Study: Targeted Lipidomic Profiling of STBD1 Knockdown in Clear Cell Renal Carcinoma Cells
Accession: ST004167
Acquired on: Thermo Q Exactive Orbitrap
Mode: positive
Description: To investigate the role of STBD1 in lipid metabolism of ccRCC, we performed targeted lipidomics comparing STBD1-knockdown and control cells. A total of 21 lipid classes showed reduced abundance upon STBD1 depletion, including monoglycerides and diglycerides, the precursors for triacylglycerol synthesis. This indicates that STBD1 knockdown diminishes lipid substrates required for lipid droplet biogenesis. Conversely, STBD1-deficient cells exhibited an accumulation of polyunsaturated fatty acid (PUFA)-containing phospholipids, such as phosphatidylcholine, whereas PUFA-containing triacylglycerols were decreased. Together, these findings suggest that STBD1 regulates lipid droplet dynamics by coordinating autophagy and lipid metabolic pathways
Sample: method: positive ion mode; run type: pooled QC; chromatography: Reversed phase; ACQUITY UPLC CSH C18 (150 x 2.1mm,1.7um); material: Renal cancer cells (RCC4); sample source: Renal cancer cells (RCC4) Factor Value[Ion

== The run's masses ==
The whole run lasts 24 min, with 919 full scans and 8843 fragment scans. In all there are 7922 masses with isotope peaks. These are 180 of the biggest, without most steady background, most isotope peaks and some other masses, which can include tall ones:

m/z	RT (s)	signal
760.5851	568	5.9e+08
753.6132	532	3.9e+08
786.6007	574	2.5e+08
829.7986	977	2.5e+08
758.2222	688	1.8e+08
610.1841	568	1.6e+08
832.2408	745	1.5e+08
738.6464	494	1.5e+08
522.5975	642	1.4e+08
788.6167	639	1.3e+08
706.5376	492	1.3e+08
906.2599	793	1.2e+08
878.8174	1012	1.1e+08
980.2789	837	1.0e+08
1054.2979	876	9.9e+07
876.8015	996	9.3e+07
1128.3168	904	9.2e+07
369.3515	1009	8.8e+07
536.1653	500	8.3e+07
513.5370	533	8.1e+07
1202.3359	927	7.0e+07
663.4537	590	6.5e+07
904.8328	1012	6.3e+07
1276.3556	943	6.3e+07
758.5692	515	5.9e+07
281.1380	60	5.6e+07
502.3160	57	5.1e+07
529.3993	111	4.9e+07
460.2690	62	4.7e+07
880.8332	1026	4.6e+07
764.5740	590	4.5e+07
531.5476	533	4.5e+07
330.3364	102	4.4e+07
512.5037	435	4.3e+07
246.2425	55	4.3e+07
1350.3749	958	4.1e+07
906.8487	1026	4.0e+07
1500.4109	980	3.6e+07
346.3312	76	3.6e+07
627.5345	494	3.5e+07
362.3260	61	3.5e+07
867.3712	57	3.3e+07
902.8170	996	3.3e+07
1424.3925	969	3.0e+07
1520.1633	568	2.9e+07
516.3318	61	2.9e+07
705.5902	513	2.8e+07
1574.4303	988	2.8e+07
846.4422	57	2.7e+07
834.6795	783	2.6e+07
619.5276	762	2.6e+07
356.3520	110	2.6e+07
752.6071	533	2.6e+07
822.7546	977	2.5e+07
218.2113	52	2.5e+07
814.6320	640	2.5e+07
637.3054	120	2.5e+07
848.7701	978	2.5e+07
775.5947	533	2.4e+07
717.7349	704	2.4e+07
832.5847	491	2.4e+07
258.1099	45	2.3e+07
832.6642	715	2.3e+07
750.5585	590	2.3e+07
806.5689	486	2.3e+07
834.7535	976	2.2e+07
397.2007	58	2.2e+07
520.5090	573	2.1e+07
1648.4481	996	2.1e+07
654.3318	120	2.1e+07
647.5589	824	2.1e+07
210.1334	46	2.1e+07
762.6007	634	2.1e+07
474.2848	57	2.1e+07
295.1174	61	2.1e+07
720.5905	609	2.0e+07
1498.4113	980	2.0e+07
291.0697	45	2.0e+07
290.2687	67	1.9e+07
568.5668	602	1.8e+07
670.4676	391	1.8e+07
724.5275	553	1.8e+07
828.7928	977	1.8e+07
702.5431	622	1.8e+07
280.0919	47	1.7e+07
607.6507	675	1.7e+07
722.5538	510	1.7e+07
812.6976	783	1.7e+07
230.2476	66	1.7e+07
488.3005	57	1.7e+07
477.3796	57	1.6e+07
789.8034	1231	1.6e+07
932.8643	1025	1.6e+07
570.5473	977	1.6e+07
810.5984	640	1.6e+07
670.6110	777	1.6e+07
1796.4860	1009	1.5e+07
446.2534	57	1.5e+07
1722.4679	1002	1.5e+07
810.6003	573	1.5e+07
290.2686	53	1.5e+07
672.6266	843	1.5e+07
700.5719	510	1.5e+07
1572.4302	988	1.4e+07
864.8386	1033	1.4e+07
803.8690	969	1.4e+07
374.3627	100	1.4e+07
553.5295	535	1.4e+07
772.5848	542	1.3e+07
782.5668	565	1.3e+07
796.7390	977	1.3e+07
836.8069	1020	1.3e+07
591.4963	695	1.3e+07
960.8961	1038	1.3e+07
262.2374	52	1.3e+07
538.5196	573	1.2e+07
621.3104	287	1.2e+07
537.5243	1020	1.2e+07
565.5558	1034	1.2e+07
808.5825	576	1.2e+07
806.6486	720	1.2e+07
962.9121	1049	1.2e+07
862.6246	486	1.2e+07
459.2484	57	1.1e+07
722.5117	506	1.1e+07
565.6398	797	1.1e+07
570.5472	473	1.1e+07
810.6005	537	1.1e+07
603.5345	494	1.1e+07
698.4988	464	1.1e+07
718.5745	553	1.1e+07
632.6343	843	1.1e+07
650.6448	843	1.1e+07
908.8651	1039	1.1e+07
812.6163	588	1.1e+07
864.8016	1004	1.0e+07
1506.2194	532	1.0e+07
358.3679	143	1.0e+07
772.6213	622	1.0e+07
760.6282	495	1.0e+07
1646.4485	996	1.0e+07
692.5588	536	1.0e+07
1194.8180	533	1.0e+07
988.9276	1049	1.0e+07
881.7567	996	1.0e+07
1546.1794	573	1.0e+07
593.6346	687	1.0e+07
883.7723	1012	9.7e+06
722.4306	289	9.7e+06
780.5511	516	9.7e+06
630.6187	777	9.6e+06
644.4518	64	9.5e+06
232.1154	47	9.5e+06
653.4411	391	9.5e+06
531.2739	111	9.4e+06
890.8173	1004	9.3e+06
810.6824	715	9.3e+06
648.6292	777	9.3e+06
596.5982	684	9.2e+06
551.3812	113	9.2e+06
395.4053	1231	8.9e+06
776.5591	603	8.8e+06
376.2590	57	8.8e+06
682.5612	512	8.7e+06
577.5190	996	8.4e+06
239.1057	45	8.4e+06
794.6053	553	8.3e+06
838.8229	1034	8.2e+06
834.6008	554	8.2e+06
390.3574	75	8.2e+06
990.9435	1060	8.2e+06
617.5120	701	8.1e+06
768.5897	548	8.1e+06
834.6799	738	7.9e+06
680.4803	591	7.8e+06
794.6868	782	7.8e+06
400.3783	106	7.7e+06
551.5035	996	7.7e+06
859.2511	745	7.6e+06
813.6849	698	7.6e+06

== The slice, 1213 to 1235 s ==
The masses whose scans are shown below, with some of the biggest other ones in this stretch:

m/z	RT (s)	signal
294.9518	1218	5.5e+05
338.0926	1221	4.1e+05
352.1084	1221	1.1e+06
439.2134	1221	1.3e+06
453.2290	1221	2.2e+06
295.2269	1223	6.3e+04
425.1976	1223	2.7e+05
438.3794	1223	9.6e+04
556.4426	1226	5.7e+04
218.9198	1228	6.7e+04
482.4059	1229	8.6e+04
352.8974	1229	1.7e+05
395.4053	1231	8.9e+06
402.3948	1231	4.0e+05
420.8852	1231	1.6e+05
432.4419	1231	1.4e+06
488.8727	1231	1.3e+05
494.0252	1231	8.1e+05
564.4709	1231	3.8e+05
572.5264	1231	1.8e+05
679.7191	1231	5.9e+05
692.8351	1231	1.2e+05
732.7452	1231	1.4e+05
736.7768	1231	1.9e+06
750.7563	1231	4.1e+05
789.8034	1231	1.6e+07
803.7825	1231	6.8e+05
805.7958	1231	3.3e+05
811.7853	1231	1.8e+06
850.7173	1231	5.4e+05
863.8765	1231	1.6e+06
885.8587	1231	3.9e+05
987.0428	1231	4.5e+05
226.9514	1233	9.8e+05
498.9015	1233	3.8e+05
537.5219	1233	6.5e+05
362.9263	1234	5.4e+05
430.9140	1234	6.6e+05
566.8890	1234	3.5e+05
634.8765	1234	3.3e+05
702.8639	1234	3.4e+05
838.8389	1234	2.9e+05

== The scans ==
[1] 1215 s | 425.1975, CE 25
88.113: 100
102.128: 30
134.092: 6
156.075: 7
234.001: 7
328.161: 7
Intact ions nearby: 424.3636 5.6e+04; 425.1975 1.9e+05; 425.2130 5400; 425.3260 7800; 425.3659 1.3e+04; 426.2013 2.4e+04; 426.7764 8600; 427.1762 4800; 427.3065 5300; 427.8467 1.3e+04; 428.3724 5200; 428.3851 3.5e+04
Fragments with one fitting formula: 102.128 C6H16N+, 88.113 C5H14N+. Formula: undetermined. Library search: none.

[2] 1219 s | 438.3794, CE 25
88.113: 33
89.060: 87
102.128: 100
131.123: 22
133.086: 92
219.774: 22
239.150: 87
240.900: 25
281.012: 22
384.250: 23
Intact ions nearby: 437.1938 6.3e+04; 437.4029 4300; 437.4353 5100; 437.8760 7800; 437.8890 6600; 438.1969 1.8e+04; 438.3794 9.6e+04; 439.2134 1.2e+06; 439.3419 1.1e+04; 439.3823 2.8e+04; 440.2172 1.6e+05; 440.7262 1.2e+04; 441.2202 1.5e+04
Ion formula probably C23H52NO6+. Confidence 0.86.
Peak formulas, by exact mass: 239.150: C10H23O6+

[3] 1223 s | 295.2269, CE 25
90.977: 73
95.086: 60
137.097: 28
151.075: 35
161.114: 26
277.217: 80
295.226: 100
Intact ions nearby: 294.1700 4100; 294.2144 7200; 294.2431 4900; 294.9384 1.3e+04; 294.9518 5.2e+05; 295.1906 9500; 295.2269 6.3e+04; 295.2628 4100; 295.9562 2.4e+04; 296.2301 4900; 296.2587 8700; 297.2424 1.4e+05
The ion is C18H31O3+. Confidence 0.96. The spectrum may be mixed.
Peak formulas, by exact mass: 95.086: C7H11+ | 137.097: C9H13O+ | 277.217: C18H29O2+ (loss of H2O) | 295.226: C18H31O3+ (precursor)

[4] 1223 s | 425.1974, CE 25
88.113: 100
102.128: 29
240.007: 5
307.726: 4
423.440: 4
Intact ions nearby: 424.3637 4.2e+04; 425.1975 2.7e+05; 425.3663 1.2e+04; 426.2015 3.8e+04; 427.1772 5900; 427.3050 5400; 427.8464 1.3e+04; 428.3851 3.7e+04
Fragments with one fitting formula: 102.128 C6H16N+, 88.113 C5H14N+. Ranked ion formulas (unconfirmed): C26H25N4O2+, score 0.26. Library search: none.

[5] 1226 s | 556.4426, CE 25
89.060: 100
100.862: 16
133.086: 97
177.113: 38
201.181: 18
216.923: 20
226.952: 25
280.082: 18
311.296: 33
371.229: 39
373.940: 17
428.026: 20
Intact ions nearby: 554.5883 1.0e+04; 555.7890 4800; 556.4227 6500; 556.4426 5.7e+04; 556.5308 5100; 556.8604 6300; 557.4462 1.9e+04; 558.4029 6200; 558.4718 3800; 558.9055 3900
[M+NH4]+ of C28H58O9; probably Octaethylene glycol monododecyl ether, CCCCCCCCCCCCOCCOCCOCCOCCOCCOCCOCCOCCO or a near isomer. Confidence 0.71.
Peak formulas, by exact mass: 89.060: C4H9O2+ | 133.086: C6H13O3+ | 177.113: C8H17O4+ | 371.229: C16H35O9+

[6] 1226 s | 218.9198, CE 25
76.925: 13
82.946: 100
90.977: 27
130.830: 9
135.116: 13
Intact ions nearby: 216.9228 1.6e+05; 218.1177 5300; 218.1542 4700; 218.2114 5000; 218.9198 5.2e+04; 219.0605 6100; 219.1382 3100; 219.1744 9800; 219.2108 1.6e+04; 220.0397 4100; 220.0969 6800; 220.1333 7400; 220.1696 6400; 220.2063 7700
Likely inorganic or metal-containing ion. Confidence 0.80.

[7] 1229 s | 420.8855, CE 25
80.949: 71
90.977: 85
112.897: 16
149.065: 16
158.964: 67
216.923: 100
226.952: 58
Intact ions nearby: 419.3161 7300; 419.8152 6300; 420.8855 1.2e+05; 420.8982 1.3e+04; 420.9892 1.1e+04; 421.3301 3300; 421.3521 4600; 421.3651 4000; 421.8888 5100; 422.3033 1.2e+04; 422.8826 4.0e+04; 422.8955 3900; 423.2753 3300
Likely inorganic or metal-containing ion. Confidence 0.80.

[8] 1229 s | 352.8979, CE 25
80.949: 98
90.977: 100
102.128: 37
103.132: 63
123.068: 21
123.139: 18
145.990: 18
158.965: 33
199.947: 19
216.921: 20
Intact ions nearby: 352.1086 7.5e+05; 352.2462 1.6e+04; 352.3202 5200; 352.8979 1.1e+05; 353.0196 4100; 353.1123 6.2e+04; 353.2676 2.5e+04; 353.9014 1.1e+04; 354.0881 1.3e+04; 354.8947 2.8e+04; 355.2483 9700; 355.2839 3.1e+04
Probably not a sample metabolite as such: salt cluster ion, C4O4ClF6Na4+. Confidence 0.81.

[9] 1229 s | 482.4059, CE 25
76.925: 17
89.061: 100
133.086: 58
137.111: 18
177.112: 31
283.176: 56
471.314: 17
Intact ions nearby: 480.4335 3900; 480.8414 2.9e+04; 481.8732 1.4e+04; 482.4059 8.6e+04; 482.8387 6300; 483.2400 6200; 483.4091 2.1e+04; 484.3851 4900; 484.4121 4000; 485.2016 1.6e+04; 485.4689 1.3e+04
Likely formula C25H52O7 ([M+NH4]+, ion C25H56NO7+). Confidence 0.91.
Peak formulas, by exact mass: 283.176: C12H27O7+
Candidates for C25H52O7 [M+NH4]+, with the chance of each: CCCCCCCCCCCCCOCCOCCOCCOCCOCCOCCO: 0.28 | CCCCCCCCCCCC(C)OCCOCCOCCOCCOCCOCCO (in silico): 0.06 | none of these: 0.66

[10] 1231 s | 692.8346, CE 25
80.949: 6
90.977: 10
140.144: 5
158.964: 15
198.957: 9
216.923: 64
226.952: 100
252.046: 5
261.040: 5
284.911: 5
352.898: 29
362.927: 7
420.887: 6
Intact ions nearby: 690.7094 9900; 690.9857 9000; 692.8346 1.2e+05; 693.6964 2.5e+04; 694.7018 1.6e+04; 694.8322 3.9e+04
Likely inorganic or metal-containing ion. Confidence 0.80.

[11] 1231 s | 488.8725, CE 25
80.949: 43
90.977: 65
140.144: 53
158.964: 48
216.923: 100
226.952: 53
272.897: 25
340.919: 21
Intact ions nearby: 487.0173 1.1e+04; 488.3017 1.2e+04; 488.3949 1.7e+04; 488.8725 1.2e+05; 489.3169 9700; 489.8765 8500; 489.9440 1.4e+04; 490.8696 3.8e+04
Likely inorganic or metal-containing ion. Confidence 0.80.

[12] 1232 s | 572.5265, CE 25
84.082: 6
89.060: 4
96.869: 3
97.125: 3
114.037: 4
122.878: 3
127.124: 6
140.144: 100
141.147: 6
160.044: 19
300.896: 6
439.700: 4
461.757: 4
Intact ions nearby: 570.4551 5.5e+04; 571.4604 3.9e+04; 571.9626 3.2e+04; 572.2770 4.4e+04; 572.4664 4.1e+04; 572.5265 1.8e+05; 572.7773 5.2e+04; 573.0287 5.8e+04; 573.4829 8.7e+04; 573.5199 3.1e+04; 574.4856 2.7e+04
Fragments with one fitting formula: 140.144 C9H18N+, 127.124 C7H15N2+, 84.082 C5H10N+. Ranked ion formulas (unconfirmed): C34H70NO5+, score 0.31. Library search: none.

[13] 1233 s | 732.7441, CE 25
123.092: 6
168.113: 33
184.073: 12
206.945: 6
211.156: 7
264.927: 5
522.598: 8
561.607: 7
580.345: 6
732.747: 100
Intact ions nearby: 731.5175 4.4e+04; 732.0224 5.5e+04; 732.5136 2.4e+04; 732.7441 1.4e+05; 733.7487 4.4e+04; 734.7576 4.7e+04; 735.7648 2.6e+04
Fragments with one fitting formula: 168.113 C8H14N3O+, 123.092 C7H11N2+. Formula: undetermined. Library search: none.

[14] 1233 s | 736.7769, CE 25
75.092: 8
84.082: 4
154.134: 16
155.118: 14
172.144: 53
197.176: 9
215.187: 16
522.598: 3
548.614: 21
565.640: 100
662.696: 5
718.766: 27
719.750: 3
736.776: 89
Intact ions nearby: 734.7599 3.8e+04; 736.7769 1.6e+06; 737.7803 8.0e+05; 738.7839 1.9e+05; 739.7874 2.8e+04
Fragments with one fitting formula: 154.134 C8H16N3+, 75.092 C3H11N2+. Formula: undetermined. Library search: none.

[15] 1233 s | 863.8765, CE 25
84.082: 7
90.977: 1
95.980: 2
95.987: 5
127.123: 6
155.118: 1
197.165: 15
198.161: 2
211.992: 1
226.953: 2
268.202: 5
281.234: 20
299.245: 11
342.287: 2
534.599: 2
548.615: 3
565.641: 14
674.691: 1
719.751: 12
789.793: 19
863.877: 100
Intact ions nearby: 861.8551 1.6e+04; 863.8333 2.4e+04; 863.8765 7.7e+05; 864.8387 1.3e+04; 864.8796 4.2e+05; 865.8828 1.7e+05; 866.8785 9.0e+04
Fragments with one fitting formula: 155.118 C8H15N2O+, 127.123 C7H15N2+, 84.082 C5H10N+. Often a marker: 84.082 (lysine or pipecolate immonium); isomers are possible. Formula: undetermined. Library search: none.

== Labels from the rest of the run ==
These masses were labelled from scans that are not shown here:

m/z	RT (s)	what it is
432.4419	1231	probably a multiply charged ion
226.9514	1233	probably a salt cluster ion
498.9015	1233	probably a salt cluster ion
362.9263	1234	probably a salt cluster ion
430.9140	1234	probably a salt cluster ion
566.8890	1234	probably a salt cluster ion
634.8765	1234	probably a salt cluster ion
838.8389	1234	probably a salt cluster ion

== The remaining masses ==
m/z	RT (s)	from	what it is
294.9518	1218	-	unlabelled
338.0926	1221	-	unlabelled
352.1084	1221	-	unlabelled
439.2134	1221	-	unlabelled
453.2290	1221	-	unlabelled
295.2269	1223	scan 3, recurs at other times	C18H31O3+ (the spectrum may be mixed) (perhaps background, or a peak's tail)
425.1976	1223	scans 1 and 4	unlabelled
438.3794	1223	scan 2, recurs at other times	tentatively C23H52NO6+ (perhaps background, or a peak's tail)
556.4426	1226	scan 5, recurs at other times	likely Octaethylene glycol monododecyl ether or an isomer, C28H58O9 [M+NH4]+, usually a lab contaminant (perhaps background, or a peak's tail)
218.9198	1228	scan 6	probably an inorganic or metal-containing ion
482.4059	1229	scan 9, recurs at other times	probably C25H52O7 [M+NH4]+ (perhaps background, or a peak's tail)
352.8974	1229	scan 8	probably a salt cluster ion
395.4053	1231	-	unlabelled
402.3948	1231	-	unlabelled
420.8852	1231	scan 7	probably an inorganic or metal-containing ion
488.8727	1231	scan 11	probably an inorganic or metal-containing ion
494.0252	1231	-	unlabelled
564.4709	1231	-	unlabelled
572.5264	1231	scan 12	unlabelled
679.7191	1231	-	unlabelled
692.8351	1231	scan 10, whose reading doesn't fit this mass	unlabelled
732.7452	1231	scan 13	unlabelled
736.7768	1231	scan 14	unlabelled
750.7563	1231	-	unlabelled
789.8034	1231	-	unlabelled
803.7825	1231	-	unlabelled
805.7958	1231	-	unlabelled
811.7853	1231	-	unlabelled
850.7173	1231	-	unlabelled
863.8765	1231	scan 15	unlabelled
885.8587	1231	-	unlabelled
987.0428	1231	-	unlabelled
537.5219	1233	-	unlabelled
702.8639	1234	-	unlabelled